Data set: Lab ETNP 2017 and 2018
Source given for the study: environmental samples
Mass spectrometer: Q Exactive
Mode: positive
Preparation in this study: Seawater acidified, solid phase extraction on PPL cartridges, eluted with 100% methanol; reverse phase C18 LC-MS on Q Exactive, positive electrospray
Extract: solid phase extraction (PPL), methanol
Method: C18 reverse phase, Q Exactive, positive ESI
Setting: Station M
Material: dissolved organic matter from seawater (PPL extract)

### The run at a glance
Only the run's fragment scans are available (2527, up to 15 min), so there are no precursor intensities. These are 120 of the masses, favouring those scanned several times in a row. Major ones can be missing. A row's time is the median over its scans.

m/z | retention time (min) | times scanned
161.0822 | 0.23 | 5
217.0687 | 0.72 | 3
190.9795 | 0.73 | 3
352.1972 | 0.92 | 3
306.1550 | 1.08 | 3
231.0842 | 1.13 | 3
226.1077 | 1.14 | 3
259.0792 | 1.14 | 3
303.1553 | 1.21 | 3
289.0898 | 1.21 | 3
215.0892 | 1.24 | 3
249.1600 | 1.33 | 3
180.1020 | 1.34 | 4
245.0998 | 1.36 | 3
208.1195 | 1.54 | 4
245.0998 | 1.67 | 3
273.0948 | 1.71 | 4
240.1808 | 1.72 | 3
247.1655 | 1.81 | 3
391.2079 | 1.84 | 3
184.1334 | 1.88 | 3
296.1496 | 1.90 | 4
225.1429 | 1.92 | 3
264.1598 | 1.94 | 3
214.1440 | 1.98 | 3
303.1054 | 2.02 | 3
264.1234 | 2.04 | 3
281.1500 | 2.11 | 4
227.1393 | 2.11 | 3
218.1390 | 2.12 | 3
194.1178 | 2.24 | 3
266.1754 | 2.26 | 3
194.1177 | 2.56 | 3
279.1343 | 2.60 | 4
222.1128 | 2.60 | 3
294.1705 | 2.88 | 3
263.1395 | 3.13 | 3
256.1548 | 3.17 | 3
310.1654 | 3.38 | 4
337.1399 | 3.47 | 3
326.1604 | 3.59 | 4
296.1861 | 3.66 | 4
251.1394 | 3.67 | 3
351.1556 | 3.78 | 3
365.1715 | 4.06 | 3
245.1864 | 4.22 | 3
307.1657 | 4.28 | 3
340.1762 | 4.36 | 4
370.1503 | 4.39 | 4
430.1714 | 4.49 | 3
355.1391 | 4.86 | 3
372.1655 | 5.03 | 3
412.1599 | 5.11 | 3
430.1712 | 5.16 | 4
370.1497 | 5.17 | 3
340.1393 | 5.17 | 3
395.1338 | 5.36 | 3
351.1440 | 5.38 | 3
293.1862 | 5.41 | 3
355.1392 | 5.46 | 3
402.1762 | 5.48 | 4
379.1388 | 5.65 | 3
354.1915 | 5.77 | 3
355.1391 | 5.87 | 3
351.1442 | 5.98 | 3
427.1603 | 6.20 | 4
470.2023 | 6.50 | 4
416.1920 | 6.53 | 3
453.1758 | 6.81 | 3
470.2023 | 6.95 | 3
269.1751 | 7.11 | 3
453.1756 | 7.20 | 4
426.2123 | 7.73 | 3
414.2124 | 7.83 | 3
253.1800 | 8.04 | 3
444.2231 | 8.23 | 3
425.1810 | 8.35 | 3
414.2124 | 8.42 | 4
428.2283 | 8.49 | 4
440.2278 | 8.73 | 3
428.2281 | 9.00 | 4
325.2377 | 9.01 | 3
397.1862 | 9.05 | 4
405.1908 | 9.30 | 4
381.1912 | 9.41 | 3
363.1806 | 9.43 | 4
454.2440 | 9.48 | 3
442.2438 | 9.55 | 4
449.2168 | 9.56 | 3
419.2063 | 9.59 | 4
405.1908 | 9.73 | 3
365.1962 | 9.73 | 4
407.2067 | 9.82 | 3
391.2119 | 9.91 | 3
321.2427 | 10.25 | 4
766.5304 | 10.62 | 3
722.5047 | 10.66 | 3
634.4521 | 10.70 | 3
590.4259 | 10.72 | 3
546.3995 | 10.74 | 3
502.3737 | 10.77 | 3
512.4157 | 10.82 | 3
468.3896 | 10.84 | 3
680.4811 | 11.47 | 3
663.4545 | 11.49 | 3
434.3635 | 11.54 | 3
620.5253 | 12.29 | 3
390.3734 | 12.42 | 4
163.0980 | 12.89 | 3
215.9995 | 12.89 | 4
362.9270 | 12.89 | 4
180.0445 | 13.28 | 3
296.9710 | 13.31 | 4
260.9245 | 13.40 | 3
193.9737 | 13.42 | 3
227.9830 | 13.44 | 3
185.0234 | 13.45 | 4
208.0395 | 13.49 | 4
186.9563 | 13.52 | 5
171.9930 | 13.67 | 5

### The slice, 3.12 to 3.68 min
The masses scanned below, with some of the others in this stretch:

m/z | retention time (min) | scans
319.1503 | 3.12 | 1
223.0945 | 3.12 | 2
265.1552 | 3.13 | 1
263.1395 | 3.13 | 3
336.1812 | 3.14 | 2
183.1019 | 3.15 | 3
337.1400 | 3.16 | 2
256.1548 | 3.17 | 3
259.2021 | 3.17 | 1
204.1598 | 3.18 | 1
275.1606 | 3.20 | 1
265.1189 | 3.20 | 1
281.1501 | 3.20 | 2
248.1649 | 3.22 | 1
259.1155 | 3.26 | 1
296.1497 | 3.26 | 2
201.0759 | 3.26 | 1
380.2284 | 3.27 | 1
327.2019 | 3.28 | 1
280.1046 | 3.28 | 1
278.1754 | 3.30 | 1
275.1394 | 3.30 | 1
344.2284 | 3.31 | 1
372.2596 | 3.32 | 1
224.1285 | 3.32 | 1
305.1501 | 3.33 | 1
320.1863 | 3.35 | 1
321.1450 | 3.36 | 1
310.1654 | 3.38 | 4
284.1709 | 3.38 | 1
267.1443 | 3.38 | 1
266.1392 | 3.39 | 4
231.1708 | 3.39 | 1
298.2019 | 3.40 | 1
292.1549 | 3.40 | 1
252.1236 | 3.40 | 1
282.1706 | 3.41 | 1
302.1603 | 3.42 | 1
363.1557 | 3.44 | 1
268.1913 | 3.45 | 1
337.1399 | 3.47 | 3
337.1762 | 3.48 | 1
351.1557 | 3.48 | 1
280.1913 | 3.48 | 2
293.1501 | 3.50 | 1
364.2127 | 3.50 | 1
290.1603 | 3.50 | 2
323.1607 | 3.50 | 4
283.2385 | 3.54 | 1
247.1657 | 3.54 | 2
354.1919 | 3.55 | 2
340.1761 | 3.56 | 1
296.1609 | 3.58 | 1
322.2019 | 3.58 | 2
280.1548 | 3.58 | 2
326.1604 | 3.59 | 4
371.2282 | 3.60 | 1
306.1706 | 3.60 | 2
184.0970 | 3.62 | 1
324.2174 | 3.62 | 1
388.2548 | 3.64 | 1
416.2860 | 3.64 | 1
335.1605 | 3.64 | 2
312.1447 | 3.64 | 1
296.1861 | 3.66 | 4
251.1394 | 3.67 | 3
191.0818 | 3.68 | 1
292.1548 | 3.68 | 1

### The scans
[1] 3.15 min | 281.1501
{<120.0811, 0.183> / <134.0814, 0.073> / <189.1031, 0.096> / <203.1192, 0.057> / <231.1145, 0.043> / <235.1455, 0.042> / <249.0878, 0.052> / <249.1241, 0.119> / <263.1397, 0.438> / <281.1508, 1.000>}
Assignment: Likely formula C14H20N2O4 ([M+H]+, ion C14H21N2O4+). Confidence 0.95. Class: Carboxylic acids and derivatives.
Fragment ions: m/z 120.0811 C8H10N+; m/z 134.0814 C5H12NO3+; m/z 189.1031 C11H13N2O+; m/z 249.1241 C13H17N2O3+; m/z 263.1397 C14H19N2O3+; m/z 281.1508 C14H21N2O4+ precursor

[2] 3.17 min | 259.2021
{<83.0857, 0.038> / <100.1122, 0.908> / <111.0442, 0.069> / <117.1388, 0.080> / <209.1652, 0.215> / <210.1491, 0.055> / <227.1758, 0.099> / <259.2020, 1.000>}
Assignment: Likely formula C13H26N2O3 ([M+H]+, ion C13H27N2O3+). Confidence 0.99. Class: Fatty Acyls.
Chance of each structure for C13H26N2O3 [M+H]+: 0.45 methyl 6-(6-aminohexylamino)-6-oxohexanoate, COC(=O)CCCCC(=O)NCCCCCCN; 0.18 7-(6-aminohexylamino)-7-oxoheptanoic acid, NCCCCCCNC(=O)CCCCCC(=O)O; 0.37 other
Fragment ions: m/z 83.0857 C6H11+; m/z 100.1122 C6H14N+; m/z 111.0442 C6H7O2+; m/z 117.1388 C6H17N2+; m/z 209.1652 C12H21N2O+; m/z 210.1491 C12H20NO2+; m/z 227.1758 C12H23N2O2+; m/z 259.2020 C13H27N2O3+ precursor

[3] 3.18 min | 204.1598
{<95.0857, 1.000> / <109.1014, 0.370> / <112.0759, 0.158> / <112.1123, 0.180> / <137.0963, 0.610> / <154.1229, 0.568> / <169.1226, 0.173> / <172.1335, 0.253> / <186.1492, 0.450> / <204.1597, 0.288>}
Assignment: Composition C10H22NO3+; not identified further. Confidence 1.00.
Fragment ions: m/z 95.0857 C7H11+; m/z 109.1014 C8H13+; m/z 137.0963 C9H13O+; m/z 154.1229 C9H16NO+; m/z 169.1226 C10H17O2+; m/z 172.1335 C9H18NO2+; m/z 186.1492 C10H20NO2+; m/z 204.1597 C10H22NO3+ precursor

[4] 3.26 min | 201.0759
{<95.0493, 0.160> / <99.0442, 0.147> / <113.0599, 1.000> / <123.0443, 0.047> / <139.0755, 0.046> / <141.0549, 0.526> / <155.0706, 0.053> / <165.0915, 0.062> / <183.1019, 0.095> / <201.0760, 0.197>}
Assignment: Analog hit: Vanylglycol | COc1cc(C(O)CO)ccc1O | [M+H-H2O]+ | delta +34.0055 | +H2O2. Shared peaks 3, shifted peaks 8. That gives C9H13O5+. Treat the relationship as a lead only.
Fragment ions: m/z 95.0493 C6H7O+; m/z 99.0442 C5H7O2+; m/z 113.0599 C6H9O2+; m/z 123.0443 C7H7O2+; m/z 141.0549 C7H9O3+; m/z 155.0706 C8H11O3+; m/z 201.0760 C9H13O5+ precursor

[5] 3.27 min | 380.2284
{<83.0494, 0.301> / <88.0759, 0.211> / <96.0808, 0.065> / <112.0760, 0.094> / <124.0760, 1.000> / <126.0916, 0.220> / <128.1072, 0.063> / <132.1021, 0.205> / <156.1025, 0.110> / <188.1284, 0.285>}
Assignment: Likely formula C17H33NO8 ([M+H]+, ion C17H34NO8+). Confidence 0.81.
Fragment ions: m/z 83.0494 C5H7O+; m/z 88.0759 C4H10NO+; m/z 96.0808 C6H10N+; m/z 112.0760 C6H10NO+; m/z 124.0760 C7H10NO+; m/z 126.0916 C7H12NO+; m/z 128.1072 C7H14NO+; m/z 132.1021 C6H14NO2+; m/z 156.1025 C8H14NO2+; m/z 188.1284 C9H18NO3+

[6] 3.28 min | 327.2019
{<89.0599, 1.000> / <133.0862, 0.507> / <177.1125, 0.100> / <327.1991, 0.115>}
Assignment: Composition C14H31O8+; not identified further. Confidence 1.00. Class: Organooxygen compounds.
Fragment ions: m/z 89.0599 C4H9O2+; m/z 133.0862 C6H13O3+; m/z 177.1125 C8H17O4+; m/z 327.1991 C14H31O8+ precursor

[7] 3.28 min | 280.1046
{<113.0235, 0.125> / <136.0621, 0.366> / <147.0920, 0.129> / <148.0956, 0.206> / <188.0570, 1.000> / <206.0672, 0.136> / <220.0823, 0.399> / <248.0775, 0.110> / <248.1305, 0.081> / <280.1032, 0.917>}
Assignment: Likely formula C11H13N5O4 ([M+H]+, ion C11H14N5O4+). Confidence 0.95. Class: Carboxylic acids and derivatives.
Chance of each structure for C11H13N5O4 [M+H]+: 0.17 COC(=O)CC(Nc1ncnc2nc[nH]c12)C(=O)OC (in silico); 0.83 other
Fragment ions: m/z 113.0235 C5H5O3+; m/z 136.0621 C5H6N5+; m/z 147.0920 C9H11N2+; m/z 188.0570 C8H6N5O+; m/z 206.0672 C8H8N5O2+; m/z 220.0823 C9H10N5O2+; m/z 248.0775 C10H10N5O3+; m/z 280.1032 C11H14N5O4+ precursor

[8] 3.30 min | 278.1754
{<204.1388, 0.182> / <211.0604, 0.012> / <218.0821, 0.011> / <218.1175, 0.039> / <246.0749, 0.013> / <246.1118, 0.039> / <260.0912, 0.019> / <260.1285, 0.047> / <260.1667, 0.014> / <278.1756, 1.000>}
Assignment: Composition C16H24NO3+; not identified further. Confidence 0.98.
Fragment ions: m/z 204.1388 C13H18NO+; m/z 218.1175 C13H16NO2+; m/z 278.1756 C16H24NO3+ precursor

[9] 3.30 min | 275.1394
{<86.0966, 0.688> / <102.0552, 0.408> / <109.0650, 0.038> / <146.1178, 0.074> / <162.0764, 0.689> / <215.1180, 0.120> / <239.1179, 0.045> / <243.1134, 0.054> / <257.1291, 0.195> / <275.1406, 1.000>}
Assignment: Composition C15H19N2O3+; not identified further. Confidence 0.99.
Fragment ions: m/z 86.0966 C5H12N+; m/z 102.0552 C4H8NO2+; m/z 109.0650 C7H9O+; m/z 215.1180 C13H15N2O+; m/z 239.1179 C15H15N2O+; m/z 243.1134 C14H15N2O2+; m/z 257.1291 C15H17N2O2+; m/z 275.1406 C15H19N2O3+ precursor

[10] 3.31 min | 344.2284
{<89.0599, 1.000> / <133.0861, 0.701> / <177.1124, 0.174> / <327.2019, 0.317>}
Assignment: C14H30O8, seen as [M+NH4]+; assigned to heptaethylene glycol, OCCOCCOCCOCCOCCOCCOCCO. Confidence 0.96. Class: Organooxygen compounds.
Chance of each structure for C14H30O8 [M+NH4]+: 0.96 heptaethylene glycol, OCCOCCOCCOCCOCCOCCOCCO; 0.04 other
Fragment ions: m/z 89.0599 C4H9O2+ (*CCOCCO); m/z 133.0861 C6H13O3+ (*CCOCCOCCO); m/z 177.1124 C8H17O4+ (*CCOCCOCCOCCO); m/z 327.2019 C14H31O8+

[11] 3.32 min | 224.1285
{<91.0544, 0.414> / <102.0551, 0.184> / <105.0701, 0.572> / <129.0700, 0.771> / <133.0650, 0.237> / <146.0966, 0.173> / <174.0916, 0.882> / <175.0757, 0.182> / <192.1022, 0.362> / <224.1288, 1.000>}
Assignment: Composition C12H18NO3+; not identified further. Confidence 1.00.
Fragment ions: m/z 91.0544 C7H7+; m/z 102.0551 C4H8NO2+; m/z 105.0701 C8H9+; m/z 129.0700 C10H9+; m/z 133.0650 C9H9O+; m/z 146.0966 C10H12N+; m/z 174.0916 C11H12NO+; m/z 175.0757 C11H11O2+; m/z 192.1022 C11H14NO2+; m/z 224.1288 C12H18NO3+ precursor

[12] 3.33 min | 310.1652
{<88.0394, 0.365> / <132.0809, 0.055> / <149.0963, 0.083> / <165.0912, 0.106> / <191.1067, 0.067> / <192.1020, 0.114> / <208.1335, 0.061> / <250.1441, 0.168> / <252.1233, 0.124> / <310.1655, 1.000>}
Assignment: Composition C16H24NO5+; not identified further. Confidence 1.00.
Fragment ions: m/z 88.0394 C3H6NO2+; m/z 132.0809 C9H10N+; m/z 149.0963 C10H13O+; m/z 165.0912 C10H13O2+; m/z 191.1067 C12H15O2+; m/z 192.1020 C11H14NO2+; m/z 208.1335 C12H18NO2+; m/z 250.1441 C14H20NO3+; m/z 252.1233 C13H18NO4+; m/z 310.1655 C16H24NO5+ precursor

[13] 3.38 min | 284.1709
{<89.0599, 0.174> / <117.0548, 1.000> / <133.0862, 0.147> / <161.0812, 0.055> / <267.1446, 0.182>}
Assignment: [M+NH4]+ of C11H22O7; best candidate, uncertain: COC(=O)COCCOCCOCCOCCO. Confidence 0.69. Class: Carboxylic acids and derivatives.
Chance of each structure for C11H22O7 [M+NH4]+: 0.69 COC(=O)COCCOCCOCCOCCO; 0.31 other
Fragment ions: m/z 89.0599 C4H9O2+; m/z 117.0548 C5H9O3+; m/z 133.0862 C6H13O3+; m/z 267.1446 C11H23O7+

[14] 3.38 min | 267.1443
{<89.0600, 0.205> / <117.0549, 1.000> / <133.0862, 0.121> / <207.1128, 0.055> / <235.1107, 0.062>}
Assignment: Comes out with scan 13, and the two masses fit one molecule, C11H22O7, as [M+NH4]+ there and [M+H]+ here. The ion is then C11H23O7+.
Chance of each structure for C11H22O7 [M+H]+: 0.37 COC(=O)COCCOCCOCCOCCO; 0.63 other
Fragment ions: m/z 89.0600 C4H9O2+; m/z 117.0549 C5H9O3+; m/z 133.0862 C6H13O3+

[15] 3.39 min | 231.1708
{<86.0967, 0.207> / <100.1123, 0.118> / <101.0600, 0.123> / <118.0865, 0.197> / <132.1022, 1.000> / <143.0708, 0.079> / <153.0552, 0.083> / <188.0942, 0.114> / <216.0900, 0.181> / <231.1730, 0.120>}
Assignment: Likely formula C11H22N2O3 ([M+H]+, ion C11H23N2O3+). Confidence 0.75. Class: Carboxylic acids and derivatives.
Fragment ions: m/z 86.0967 C5H12N+; m/z 100.1123 C6H14N+; m/z 101.0600 C5H9O2+; m/z 118.0865 C5H12NO2+; m/z 132.1022 C6H14NO2+; m/z 143.0708 C7H11O3+; m/z 231.1730 C11H23N2O3+ precursor

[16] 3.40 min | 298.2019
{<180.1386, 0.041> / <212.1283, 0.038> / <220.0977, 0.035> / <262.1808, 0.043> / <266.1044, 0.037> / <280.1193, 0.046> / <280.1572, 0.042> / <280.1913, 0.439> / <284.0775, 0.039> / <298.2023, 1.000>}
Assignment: Ion formula probably C16H28NO4+. Confidence 0.81.
Fragment ions: m/z 180.1386 C11H18NO+; m/z 212.1283 C11H18NO3+; m/z 262.1808 C16H24NO2+; m/z 280.1913 C16H26NO3+; m/z 298.2023 C16H28NO4+ precursor

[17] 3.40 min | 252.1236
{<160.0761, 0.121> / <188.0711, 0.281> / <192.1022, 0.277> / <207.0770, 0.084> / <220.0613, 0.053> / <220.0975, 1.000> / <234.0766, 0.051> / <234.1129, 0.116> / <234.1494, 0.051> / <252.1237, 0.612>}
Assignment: Composition C13H18NO4+; not identified further. Confidence 1.00.
Fragment ions: m/z 160.0761 C10H10NO+; m/z 188.0711 C11H10NO2+; m/z 192.1022 C11H14NO2+; m/z 220.0975 C12H14NO3+; m/z 234.1129 C13H16NO3+; m/z 252.1237 C13H18NO4+ precursor

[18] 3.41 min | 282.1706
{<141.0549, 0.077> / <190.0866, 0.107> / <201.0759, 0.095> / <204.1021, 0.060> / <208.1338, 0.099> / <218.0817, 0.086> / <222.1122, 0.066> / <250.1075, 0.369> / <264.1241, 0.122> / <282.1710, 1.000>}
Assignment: Ion formula probably C15H24NO4+.

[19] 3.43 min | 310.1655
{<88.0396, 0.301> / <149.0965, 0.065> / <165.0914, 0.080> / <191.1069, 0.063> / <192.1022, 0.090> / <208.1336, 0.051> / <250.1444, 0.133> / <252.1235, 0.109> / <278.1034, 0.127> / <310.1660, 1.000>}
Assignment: Composition C16H24NO5+; not identified further. Confidence 1.00.
Fragment ions: m/z 88.0396 C3H6NO2+; m/z 149.0965 C10H13O+; m/z 165.0914 C10H13O2+; m/z 191.1069 C12H15O2+; m/z 192.1022 C11H14NO2+; m/z 208.1336 C12H18NO2+; m/z 250.1444 C14H20NO3+; m/z 252.1235 C13H18NO4+; m/z 310.1660 C16H24NO5+ precursor

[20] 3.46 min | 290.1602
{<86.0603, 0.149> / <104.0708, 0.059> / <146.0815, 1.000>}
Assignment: Ion formula probably C13H24NO6+. This scan alone may not settle the call. Confidence 0.84.
Fragment ions: m/z 86.0603 C4H8NO+; m/z 104.0708 C4H10NO2+; m/z 146.0815 C6H12NO3+

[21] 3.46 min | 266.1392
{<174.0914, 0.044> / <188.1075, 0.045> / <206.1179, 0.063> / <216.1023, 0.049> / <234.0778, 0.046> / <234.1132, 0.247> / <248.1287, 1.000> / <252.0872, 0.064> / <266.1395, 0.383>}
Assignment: Composition C14H20NO4+; not identified further. Confidence 1.00.
Fragment ions: m/z 174.0914 C11H12NO+; m/z 188.1075 C12H14NO+; m/z 206.1179 C12H16NO2+; m/z 216.1023 C13H14NO2+; m/z 234.1132 C13H16NO3+; m/z 248.1287 C14H18NO3+; m/z 266.1395 C14H20NO4+ precursor

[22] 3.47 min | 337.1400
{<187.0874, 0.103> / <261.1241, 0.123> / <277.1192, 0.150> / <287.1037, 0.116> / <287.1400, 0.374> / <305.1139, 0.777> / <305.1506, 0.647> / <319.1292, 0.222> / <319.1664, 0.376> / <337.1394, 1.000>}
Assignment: Ion formula probably C16H21N2O6+. Confidence 0.81.
Fragment ions: m/z 187.0874 C11H11N2O+; m/z 261.1241 C14H17N2O3+; m/z 277.1192 C14H17N2O4+; m/z 287.1037 C15H15N2O4+; m/z 305.1139 C15H17N2O5+; m/z 319.1292 C16H19N2O5+; m/z 337.1394 C16H21N2O6+ precursor

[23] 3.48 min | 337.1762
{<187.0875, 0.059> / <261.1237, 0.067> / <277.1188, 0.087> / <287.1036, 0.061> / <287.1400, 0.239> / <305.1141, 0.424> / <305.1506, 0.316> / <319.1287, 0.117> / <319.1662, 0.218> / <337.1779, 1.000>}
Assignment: Ion formula probably C17H25N2O5+. Another ion of the same compound would help confirm this. Confidence 0.65.
Fragment ions: m/z 187.0875 C11H11N2O+; m/z 261.1237 C14H17N2O3+; m/z 277.1188 C14H17N2O4+; m/z 287.1400 C16H19N2O3+; m/z 305.1506 C16H21N2O4+; m/z 319.1662 C17H23N2O4+; m/z 337.1779 C17H25N2O5+ precursor

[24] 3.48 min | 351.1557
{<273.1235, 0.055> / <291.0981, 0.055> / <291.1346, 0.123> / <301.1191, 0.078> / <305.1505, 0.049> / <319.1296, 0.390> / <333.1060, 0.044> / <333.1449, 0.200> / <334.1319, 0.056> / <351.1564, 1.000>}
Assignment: Composition C17H23N2O6+; not identified further. Confidence 0.97.
Fragment ions: m/z 273.1235 C15H17N2O3+; m/z 291.0981 C14H15N2O5+; m/z 291.1346 C15H19N2O4+; m/z 301.1191 C16H17N2O4+; m/z 305.1505 C16H21N2O4+; m/z 319.1296 C16H19N2O5+; m/z 333.1449 C17H21N2O5+; m/z 351.1564 C17H23N2O6+ precursor

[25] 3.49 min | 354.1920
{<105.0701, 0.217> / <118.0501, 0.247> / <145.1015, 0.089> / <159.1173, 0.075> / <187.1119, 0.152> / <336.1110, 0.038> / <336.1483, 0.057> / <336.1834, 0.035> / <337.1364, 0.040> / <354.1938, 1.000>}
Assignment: Ranked ion formulas (unconfirmed): C18H28NO6+ 0.86. Top candidate: [M+H]+ of C18H27NO6. Assuming C18H28NO6+: assigned product ions: 187.1119 C13H15O+, 159.1173 C12H15+, 145.1015 C11H13+, 118.0501 C4H8NO3+, 105.0701 C8H9+. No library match.

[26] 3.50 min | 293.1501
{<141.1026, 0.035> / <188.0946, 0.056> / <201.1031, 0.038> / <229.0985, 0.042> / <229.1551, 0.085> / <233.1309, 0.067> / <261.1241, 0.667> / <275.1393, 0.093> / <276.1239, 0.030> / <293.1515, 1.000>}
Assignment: Composition C15H21N2O4+; not identified further. Confidence 0.99.
Fragment ions: m/z 141.1026 C7H13N2O+; m/z 201.1031 C12H13N2O+; m/z 261.1241 C14H17N2O3+; m/z 275.1393 C15H19N2O3+; m/z 276.1239 C15H18NO4+; m/z 293.1515 C15H21N2O4+ precursor

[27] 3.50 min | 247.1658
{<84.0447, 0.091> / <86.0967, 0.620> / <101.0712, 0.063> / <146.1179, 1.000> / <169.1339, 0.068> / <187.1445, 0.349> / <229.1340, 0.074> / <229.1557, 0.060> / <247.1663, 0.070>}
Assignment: Likely formula C11H22N2O4 ([M+H]+, ion C11H23N2O4+). Confidence 0.99. Class: Carboxylic acids and derivatives.
Chance of each structure for C11H22N2O4 [M+H]+: 0.07 CCC(C)C(NC(=O)C(N)C(C)O)C(=O)OC (in silico); 0.06 COC(=O)C(CC(C)C)NC(=O)C(N)C(C)O (in silico); 0.87 other
Fragment ions: m/z 84.0447 C4H6NO+; m/z 86.0967 C5H12N+; m/z 101.0712 C4H9N2O+; m/z 146.1179 C7H16NO2+; m/z 169.1339 C9H17N2O+; m/z 187.1445 C9H19N2O2+; m/z 229.1557 C11H21N2O3+; m/z 247.1663 C11H23N2O4+ precursor

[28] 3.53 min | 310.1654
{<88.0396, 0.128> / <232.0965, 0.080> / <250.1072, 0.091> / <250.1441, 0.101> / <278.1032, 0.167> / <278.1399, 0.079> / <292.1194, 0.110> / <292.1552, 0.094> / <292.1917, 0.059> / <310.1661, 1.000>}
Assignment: Composition C16H24NO5+; not identified further. Confidence 0.99.
Fragment ions: m/z 88.0396 C3H6NO2+; m/z 232.0965 C13H14NO3+; m/z 250.1072 C13H16NO4+; m/z 250.1441 C14H20NO3+; m/z 278.1399 C15H20NO4+; m/z 292.1552 C16H22NO4+; m/z 310.1661 C16H24NO5+ precursor

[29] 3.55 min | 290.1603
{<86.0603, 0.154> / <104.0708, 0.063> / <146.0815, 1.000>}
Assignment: Composition C13H24NO6+; not identified further. This scan alone may not settle the call. Confidence 0.92.
Fragment ions: m/z 86.0603 C4H8NO+; m/z 104.0708 C4H10NO2+; m/z 146.0815 C6H12NO3+

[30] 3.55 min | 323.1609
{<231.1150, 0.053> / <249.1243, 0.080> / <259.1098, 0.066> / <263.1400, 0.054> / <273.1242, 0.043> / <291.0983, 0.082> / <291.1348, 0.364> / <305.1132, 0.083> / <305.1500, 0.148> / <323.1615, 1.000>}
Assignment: Ion formula probably C16H23N2O5+. Confidence 0.81.
Fragment ions: m/z 249.1243 C13H17N2O3+; m/z 263.1400 C14H19N2O3+; m/z 273.1242 C15H17N2O3+; m/z 291.1348 C15H19N2O4+; m/z 305.1500 C16H21N2O4+; m/z 323.1615 C16H23N2O5+ precursor

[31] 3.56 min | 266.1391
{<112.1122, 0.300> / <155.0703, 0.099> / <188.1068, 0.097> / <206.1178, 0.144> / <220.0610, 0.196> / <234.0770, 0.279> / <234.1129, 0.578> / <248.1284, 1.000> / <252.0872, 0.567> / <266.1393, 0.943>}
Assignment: Composition C14H20NO4+; not identified further. Confidence 1.00.
Fragment ions: m/z 112.1122 C7H14N+; m/z 155.0703 C8H11O3+; m/z 188.1068 C12H14NO+; m/z 206.1178 C12H16NO2+; m/z 234.1129 C13H16NO3+; m/z 248.1284 C14H18NO3+; m/z 266.1393 C14H20NO4+ precursor

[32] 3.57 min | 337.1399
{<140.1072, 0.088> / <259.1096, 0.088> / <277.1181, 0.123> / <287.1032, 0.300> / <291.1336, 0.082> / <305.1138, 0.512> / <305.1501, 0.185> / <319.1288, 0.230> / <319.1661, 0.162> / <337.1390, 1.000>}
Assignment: Ion formula probably C16H21N2O6+. Confidence 0.81.
Fragment ions: m/z 140.1072 C8H14NO+; m/z 277.1181 C14H17N2O4+; m/z 287.1032 C15H15N2O4+; m/z 291.1336 C15H19N2O4+; m/z 305.1138 C15H17N2O5+; m/z 319.1288 C16H19N2O5+; m/z 337.1390 C16H21N2O6+ precursor

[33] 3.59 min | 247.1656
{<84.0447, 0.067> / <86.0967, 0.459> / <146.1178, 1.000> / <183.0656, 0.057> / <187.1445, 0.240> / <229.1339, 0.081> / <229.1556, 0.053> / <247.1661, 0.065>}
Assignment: Composition C11H23N2O4+; not identified further. Confidence 1.00. Class: Carboxylic acids and derivatives.
Fragment ions: m/z 84.0447 C4H6NO+; m/z 86.0967 C5H12N+; m/z 146.1178 C7H16NO2+; m/z 187.1445 C9H19N2O2+; m/z 229.1556 C11H21N2O3+; m/z 247.1661 C11H23N2O4+ precursor

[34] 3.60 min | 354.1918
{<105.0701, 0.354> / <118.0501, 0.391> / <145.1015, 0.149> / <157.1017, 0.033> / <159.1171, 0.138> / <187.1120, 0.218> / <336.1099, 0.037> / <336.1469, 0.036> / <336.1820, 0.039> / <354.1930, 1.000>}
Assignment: Composition C18H28NO6+; not identified further. This scan alone may not settle the call. Confidence 0.94.
Fragment ions: m/z 105.0701 C8H9+; m/z 145.1015 C11H13+; m/z 157.1017 C12H13+; m/z 159.1171 C12H15+; m/z 187.1120 C13H15O+; m/z 336.1820 C18H26NO5+; m/z 354.1930 C18H28NO6+ precursor

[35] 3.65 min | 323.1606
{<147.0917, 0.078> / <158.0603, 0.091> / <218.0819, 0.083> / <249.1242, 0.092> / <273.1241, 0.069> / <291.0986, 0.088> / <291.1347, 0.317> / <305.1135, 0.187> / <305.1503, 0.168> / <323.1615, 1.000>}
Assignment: Ion formula probably C16H23N2O5+. Confidence 0.81.
Fragment ions: m/z 147.0917 C9H11N2+; m/z 158.0603 C10H8NO+; m/z 218.0819 C12H12NO3+; m/z 249.1242 C13H17N2O3+; m/z 273.1241 C15H17N2O3+; m/z 291.1347 C15H19N2O4+; m/z 305.1503 C16H21N2O4+; m/z 323.1615 C16H23N2O5+ precursor

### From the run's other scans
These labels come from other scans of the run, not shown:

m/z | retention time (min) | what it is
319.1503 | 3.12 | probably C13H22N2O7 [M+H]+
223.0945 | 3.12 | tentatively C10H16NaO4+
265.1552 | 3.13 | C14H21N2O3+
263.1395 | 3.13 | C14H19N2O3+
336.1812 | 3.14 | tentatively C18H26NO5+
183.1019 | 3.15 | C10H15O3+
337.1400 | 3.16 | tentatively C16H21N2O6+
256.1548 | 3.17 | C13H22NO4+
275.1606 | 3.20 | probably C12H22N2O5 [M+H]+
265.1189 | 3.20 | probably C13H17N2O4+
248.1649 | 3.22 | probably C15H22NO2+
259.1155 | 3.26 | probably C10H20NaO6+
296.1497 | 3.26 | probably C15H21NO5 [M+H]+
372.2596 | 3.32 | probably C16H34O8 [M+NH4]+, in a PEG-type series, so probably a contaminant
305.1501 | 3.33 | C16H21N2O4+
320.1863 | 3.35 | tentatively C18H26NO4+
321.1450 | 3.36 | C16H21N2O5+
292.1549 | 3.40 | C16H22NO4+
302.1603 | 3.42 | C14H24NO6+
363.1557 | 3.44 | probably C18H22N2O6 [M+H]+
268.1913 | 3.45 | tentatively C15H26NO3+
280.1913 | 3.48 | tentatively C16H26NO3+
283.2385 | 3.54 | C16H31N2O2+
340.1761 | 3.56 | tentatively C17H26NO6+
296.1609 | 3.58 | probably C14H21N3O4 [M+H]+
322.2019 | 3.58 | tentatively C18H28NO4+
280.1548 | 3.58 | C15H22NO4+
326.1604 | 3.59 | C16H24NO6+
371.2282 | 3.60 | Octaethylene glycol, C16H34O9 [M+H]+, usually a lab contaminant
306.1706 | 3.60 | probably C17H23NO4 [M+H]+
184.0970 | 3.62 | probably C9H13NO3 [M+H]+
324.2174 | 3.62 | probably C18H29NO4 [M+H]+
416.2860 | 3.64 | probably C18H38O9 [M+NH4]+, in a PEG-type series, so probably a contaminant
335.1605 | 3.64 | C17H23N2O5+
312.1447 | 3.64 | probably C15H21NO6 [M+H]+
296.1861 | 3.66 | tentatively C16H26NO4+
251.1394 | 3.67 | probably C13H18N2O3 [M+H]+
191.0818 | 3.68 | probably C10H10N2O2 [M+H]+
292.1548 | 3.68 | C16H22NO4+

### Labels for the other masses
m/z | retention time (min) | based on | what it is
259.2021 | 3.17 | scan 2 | probably C13H26N2O3 [M+H]+
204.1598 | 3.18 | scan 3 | C10H22NO3+
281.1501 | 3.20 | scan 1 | probably C14H20N2O4 [M+H]+
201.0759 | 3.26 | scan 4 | C9H13O5+
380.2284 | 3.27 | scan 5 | probably C17H33NO8 [M+H]+
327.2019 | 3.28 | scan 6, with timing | probably [M+H]+ of the molecule that gives 344.2284 (heptaethylene glycol), usually a lab contaminant
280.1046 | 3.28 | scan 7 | probably C11H13N5O4 [M+H]+
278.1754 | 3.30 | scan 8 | C16H24NO3+
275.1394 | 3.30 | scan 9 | C15H19N2O3+
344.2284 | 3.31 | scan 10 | heptaethylene glycol, C14H30O8 [M+NH4]+, usually a lab contaminant
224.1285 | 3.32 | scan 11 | C12H18NO3+
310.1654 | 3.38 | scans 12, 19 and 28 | C16H24NO5+
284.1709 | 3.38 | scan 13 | tentatively COC(=O)COCCOCCOCCOCCO, C11H22O7 [M+NH4]+, usually a lab contaminant
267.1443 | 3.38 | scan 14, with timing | probably [M+H]+ of the molecule that gives 284.1709 (tentatively COC(=O)COCCOCCOCCOCCO), usually a lab contaminant
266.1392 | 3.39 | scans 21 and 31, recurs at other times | C14H20NO4+ (perhaps background, or a peak's tail)
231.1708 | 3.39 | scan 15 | probably C11H22N2O3 [M+H]+
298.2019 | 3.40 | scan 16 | tentatively C16H28NO4+
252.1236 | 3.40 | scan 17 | C13H18NO4+
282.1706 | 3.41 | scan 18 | tentatively C15H24NO4+
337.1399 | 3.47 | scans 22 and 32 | tentatively C16H21N2O6+
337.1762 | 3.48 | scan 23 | tentatively C17H25N2O5+
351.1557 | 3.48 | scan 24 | C17H23N2O6+
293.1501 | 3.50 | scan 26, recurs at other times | C15H21N2O4+ (perhaps background, or a peak's tail)
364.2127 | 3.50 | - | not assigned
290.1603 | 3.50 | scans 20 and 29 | tentatively C13H24NO6+
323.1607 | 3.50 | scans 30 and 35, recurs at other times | tentatively C16H23N2O5+ (perhaps background, or a peak's tail)
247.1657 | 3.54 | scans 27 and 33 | probably C11H22N2O4 [M+H]+
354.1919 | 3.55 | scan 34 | probably C18H28NO6+
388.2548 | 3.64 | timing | probably [M+NH4]+ of the molecule that gives 371.2282 (Octaethylene glycol), usually a lab contaminant

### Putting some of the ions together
- At 3.31 min, 2 masses probably come from one molecule, heptaethylene glycol (C14H30O8), usually a lab contaminant: 344.2284 [M+NH4]+ and 327.2019 [M+H]+.
- At 3.38 min, 2 masses probably come from one molecule, tentatively COC(=O)COCCOCCOCCOCCO (C11H22O7), usually a lab contaminant: 284.1709 [M+NH4]+ and 267.1443 [M+H]+.
- At 3.60 min, 2 masses probably come from one molecule, Octaethylene glycol (C16H34O9), usually a lab contaminant: 371.2282 [M+H]+ and 388.2548 [M+NH4]+.